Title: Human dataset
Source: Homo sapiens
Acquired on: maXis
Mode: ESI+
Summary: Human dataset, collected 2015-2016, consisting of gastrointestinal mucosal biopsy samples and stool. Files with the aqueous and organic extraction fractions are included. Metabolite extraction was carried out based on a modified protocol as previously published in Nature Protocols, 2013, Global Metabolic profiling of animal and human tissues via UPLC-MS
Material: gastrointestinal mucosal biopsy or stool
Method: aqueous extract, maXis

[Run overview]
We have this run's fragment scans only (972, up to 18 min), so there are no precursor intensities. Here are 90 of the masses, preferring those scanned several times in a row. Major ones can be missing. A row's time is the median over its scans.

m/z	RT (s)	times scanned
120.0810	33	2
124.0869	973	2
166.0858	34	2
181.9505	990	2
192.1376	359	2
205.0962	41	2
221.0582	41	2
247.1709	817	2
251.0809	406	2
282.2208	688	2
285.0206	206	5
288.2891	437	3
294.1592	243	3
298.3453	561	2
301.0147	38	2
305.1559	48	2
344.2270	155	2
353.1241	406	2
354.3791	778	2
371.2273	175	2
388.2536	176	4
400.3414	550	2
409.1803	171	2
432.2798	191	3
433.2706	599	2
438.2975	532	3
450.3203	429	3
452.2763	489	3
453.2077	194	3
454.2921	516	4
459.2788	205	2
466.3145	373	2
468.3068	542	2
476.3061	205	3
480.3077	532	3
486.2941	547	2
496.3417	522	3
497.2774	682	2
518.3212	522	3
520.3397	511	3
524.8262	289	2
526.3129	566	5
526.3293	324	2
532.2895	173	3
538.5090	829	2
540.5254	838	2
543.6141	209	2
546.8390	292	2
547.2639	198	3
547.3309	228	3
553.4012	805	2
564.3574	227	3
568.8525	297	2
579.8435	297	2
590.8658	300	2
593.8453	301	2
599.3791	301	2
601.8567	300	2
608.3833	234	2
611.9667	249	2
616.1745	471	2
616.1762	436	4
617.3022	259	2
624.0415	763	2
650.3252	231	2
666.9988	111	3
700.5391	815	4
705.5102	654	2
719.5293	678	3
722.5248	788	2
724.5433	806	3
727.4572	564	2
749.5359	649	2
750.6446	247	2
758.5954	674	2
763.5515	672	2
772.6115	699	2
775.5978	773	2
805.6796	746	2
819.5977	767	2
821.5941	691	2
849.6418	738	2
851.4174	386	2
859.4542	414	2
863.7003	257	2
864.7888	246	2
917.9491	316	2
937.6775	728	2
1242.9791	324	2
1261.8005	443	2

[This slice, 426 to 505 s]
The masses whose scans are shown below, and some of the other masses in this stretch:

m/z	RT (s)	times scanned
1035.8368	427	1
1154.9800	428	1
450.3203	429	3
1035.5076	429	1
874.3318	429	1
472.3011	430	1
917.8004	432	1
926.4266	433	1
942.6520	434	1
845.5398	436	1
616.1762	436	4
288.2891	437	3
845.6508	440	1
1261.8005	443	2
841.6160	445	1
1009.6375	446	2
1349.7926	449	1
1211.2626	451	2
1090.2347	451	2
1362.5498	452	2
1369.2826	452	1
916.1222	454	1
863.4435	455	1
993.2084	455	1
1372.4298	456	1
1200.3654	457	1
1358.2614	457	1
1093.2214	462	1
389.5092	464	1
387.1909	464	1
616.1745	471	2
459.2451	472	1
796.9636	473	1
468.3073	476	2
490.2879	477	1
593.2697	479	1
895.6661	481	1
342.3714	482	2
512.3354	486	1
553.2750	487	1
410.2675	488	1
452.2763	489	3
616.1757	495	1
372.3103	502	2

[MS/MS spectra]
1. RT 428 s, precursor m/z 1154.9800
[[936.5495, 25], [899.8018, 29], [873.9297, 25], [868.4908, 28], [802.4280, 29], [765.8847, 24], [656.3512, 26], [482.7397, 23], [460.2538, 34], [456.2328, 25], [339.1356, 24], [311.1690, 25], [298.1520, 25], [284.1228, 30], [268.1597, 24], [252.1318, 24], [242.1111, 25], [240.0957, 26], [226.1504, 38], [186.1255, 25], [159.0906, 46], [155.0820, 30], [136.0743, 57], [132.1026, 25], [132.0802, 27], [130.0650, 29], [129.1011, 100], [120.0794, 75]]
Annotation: Low-mass fragments fit 132.1026 C6H14NO2+, 132.0802 C9H10N+, 130.0650 C9H8N+. Possible markers: 130.0650 (indole methylene). Formula: undetermined. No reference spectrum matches.

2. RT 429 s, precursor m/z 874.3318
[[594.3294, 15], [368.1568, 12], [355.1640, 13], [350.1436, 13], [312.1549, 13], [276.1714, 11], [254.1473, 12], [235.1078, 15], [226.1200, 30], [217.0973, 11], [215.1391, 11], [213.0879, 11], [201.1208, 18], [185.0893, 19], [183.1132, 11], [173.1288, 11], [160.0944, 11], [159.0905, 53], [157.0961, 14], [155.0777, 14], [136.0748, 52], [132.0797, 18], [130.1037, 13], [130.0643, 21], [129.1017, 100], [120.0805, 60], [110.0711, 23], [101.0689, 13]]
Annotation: Low-mass fragments fit 120.0805 C8H10N+. Possible markers: 120.0805 (phenylalanine immonium). Formula: undetermined. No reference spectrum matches.

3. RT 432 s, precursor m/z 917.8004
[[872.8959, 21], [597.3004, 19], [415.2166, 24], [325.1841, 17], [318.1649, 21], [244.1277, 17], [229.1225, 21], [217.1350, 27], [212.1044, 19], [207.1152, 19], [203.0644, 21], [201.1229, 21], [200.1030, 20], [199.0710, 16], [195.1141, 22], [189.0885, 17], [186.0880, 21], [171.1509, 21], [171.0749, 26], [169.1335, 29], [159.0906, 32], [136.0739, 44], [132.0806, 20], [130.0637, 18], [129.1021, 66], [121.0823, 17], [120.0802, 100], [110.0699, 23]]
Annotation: Low-mass fragments fit 132.0806 C9H10N+, 120.0802 C8H10N+. Possible markers: 120.0802 (phenylalanine immonium). Formula: undetermined. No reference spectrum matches.

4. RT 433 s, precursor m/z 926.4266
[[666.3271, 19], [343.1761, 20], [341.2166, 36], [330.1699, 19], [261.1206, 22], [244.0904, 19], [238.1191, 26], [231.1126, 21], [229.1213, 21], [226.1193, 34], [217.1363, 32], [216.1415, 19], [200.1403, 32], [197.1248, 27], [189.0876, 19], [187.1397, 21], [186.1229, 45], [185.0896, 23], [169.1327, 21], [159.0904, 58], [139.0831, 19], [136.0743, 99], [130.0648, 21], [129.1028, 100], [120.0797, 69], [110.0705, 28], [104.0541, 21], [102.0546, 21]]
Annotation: Low-mass fragments fit 130.0648 C9H8N+, 129.1028 C6H13N2O+, 102.0546 C4H8NO2+. Possible markers: 130.0648 (indole methylene). Formula: undetermined. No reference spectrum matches.

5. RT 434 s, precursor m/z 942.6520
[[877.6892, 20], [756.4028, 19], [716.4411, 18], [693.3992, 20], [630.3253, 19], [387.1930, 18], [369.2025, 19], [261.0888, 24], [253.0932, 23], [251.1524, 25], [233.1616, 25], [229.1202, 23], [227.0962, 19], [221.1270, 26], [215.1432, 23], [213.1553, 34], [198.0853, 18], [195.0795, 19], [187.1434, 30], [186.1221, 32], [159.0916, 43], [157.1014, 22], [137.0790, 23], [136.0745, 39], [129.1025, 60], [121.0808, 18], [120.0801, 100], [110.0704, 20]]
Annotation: Low-mass fragments fit 157.1014 C12H13+. Formula: undetermined. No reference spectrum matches.

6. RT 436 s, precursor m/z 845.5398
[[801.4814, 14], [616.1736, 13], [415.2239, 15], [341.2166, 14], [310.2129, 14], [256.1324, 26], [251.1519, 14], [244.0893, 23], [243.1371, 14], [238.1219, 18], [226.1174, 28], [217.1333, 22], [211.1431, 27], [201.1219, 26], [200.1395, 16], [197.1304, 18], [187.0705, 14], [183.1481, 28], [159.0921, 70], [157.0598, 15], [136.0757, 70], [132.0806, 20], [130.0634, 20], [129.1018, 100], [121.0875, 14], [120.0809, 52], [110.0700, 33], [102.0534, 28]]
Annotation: Low-mass fragments fit 132.0806 C9H10N+, 120.0809 C8H10N+, 102.0534 C4H8NO2+. Possible markers: 120.0809 (phenylalanine immonium). Formula: undetermined. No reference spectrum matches.

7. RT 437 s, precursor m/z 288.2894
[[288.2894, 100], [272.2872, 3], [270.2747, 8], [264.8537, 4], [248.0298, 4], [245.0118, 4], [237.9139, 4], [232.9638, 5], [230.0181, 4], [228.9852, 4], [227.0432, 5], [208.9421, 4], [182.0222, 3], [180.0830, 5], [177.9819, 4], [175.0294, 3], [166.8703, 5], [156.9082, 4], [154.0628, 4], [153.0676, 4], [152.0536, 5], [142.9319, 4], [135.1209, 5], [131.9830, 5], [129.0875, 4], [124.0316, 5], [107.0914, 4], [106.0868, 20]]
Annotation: Ion formula probably C17H38NO2+.

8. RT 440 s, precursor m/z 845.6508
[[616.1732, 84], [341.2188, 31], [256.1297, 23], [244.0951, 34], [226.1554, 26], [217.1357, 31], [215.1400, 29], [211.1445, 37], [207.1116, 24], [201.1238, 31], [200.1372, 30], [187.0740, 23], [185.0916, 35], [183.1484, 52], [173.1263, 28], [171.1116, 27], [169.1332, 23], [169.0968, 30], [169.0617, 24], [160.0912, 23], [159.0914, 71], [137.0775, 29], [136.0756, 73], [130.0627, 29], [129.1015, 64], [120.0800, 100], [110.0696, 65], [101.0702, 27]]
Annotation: Low-mass fragments fit 101.0702 C4H9N2O+. Formula: undetermined. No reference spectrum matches.

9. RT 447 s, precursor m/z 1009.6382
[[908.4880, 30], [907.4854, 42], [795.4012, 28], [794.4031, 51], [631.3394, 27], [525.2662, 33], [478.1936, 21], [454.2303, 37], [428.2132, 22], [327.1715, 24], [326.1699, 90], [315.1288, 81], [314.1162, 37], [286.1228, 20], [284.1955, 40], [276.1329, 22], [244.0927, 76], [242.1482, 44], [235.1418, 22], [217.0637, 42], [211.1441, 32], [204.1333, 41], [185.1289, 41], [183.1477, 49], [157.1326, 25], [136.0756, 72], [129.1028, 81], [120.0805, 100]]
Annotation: Low-mass fragments fit 129.1028 C6H13N2O+, 120.0805 C8H10N+. Possible markers: 120.0805 (phenylalanine immonium). Formula: undetermined. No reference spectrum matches.

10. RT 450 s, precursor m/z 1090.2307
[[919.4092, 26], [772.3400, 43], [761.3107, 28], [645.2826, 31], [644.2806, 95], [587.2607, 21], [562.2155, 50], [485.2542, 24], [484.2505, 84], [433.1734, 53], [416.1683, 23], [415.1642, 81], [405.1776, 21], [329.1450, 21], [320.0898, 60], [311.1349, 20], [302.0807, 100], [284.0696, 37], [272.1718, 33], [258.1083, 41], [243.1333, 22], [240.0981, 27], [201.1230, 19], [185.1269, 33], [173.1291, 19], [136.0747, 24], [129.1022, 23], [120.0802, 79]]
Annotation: Low-mass fragments fit 120.0802 C8H10N+. Possible markers: 120.0802 (phenylalanine immonium). Formula: undetermined. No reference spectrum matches.

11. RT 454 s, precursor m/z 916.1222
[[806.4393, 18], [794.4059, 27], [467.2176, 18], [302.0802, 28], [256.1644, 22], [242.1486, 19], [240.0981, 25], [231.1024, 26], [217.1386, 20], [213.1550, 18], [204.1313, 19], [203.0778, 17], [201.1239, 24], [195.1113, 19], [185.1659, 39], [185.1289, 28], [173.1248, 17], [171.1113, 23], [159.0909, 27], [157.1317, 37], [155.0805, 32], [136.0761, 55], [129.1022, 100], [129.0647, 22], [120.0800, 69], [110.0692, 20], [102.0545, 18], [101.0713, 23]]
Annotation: Low-mass fragments fit 136.0761 C8H10NO+, 102.0545 C4H8NO2+, 101.0713 C4H9N2O+. Possible markers: 136.0761 (tyrosine immonium). Formula: undetermined. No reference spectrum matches.

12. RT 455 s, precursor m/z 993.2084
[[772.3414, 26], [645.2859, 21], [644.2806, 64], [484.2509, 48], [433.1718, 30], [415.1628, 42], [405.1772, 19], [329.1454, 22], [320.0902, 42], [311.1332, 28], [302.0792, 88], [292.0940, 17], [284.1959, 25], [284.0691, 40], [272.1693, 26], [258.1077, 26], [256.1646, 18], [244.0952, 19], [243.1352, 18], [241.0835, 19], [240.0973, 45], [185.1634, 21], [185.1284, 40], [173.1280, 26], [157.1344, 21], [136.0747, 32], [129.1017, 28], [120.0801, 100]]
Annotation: Low-mass fragments fit 157.1344 C8H17N2O+. Formula: undetermined. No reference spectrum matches.

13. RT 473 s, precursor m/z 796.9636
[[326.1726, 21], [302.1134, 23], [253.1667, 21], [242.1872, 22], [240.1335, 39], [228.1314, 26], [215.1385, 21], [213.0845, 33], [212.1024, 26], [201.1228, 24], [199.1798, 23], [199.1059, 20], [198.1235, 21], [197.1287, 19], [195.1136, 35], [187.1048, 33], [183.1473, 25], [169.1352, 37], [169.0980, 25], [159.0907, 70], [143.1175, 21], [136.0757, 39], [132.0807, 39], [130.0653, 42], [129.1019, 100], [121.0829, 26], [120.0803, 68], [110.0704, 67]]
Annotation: Low-mass fragments fit 132.0807 C9H10N+, 130.0653 C9H8N+, 120.0803 C8H10N+. Possible markers: 130.0653 (indole methylene), 120.0803 (phenylalanine immonium). Formula: undetermined. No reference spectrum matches.

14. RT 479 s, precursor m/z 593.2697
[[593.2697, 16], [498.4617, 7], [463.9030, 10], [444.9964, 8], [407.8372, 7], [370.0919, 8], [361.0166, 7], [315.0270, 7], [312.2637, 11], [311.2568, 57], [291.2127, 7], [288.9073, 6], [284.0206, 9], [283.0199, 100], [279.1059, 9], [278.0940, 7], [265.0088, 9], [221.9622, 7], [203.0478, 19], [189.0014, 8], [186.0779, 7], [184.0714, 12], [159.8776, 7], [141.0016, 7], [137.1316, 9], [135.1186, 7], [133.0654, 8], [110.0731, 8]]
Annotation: Probably LPI 16:1, C25H47O12P, as [M+Na]+. Estimated probability 0.76.
Peak assignments:
m/z 133.0654 C9H9O+
m/z 137.1316 C10H17+
m/z 593.2697 precursor

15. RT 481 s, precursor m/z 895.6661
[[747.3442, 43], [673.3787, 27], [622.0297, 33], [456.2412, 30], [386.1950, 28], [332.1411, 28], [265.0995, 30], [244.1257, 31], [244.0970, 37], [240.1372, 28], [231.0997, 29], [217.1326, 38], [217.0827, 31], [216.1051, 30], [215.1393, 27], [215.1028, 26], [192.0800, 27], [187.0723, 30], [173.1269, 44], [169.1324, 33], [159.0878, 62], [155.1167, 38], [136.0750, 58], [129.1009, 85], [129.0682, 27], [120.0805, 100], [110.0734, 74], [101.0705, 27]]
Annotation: Low-mass fragments fit 120.0805 C8H10N+, 101.0705 C4H9N2O+. Possible markers: 120.0805 (phenylalanine immonium). Formula: undetermined. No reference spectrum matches.

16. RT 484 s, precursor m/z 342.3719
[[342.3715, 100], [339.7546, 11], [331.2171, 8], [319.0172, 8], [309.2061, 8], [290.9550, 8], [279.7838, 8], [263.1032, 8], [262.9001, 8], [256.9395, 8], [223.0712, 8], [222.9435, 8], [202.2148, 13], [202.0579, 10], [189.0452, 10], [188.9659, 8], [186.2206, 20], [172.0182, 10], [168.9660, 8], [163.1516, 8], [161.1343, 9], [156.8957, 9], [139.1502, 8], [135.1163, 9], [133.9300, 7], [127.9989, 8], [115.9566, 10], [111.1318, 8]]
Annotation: Ion formula probably C22H48NO+.

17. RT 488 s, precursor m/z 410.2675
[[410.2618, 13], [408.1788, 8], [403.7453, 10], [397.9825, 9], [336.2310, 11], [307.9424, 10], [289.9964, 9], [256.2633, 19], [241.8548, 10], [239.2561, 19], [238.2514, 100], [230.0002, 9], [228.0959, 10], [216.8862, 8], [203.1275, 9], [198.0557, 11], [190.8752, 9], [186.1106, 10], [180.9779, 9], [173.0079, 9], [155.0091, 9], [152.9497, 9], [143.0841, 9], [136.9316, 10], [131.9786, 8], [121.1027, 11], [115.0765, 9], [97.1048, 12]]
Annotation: A weak lead: LPE O-14:1, C19H40NO6P, [M+H]+. This scan alone may not settle the call. Estimated probability 0.62.
Peak assignments:
m/z 143.0841 C11H11+
m/z 155.0091 C3H8O5P+
m/z 186.1106 C9H16NO3+
m/z 238.2514 C16H32N+
m/z 256.2633 C16H34NO+
m/z 336.2310 C16H35NO4P+
m/z 410.2618 precursor

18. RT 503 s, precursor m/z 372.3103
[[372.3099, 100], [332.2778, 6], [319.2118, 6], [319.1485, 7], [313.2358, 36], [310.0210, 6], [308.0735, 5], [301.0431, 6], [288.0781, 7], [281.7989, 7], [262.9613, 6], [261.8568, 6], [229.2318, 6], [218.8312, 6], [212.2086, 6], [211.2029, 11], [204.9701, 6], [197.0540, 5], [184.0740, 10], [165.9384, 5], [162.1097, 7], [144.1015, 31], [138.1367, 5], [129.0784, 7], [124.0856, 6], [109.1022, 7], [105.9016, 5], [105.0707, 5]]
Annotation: Ion formula C21H42NO4+; adduct and structure open.

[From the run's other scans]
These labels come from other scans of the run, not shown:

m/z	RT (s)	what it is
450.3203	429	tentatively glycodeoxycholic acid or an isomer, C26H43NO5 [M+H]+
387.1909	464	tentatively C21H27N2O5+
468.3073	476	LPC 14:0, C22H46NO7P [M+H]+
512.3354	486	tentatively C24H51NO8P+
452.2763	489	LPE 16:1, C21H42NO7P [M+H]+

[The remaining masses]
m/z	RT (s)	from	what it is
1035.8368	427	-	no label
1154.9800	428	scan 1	no label
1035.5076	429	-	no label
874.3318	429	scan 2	no label
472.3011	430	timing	probably [M+Na]+ of the molecule that gives 450.3203 (tentatively glycodeoxycholic acid or an isomer)
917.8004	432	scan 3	no label
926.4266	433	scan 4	no label
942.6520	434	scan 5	no label
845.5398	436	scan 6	no label
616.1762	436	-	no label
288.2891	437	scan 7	tentatively C17H38NO2+
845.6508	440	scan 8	no label
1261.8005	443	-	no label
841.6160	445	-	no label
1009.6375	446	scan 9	no label
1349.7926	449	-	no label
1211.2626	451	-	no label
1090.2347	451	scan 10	no label
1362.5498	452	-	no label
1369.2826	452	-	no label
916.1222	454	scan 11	no label
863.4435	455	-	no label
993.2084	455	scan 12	no label
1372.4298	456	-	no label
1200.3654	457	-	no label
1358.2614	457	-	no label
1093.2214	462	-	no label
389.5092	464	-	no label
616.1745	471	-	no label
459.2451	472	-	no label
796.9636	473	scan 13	no label
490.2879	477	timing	probably [M+Na]+ of the molecule that gives 468.3073 (LPC 14:0)
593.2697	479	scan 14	likely LPI 16:1, C25H47O12P [M+Na]+
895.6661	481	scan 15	no label
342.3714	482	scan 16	tentatively C22H48NO+
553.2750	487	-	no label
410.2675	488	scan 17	tentatively LPE O-14:1, C19H40NO6P [M+H]+
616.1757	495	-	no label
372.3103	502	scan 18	probably C21H42NO4+

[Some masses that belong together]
- At 429 s, 2 masses probably come from one molecule, tentatively glycodeoxycholic acid or an isomer (C26H43NO5): 450.3203 [M+H]+ and 472.3011 [M+Na]+.
- At 476 s, 2 masses probably come from one molecule, LPC 14:0 (C22H46NO7P): 468.3073 [M+H]+ and 490.2879 [M+Na]+.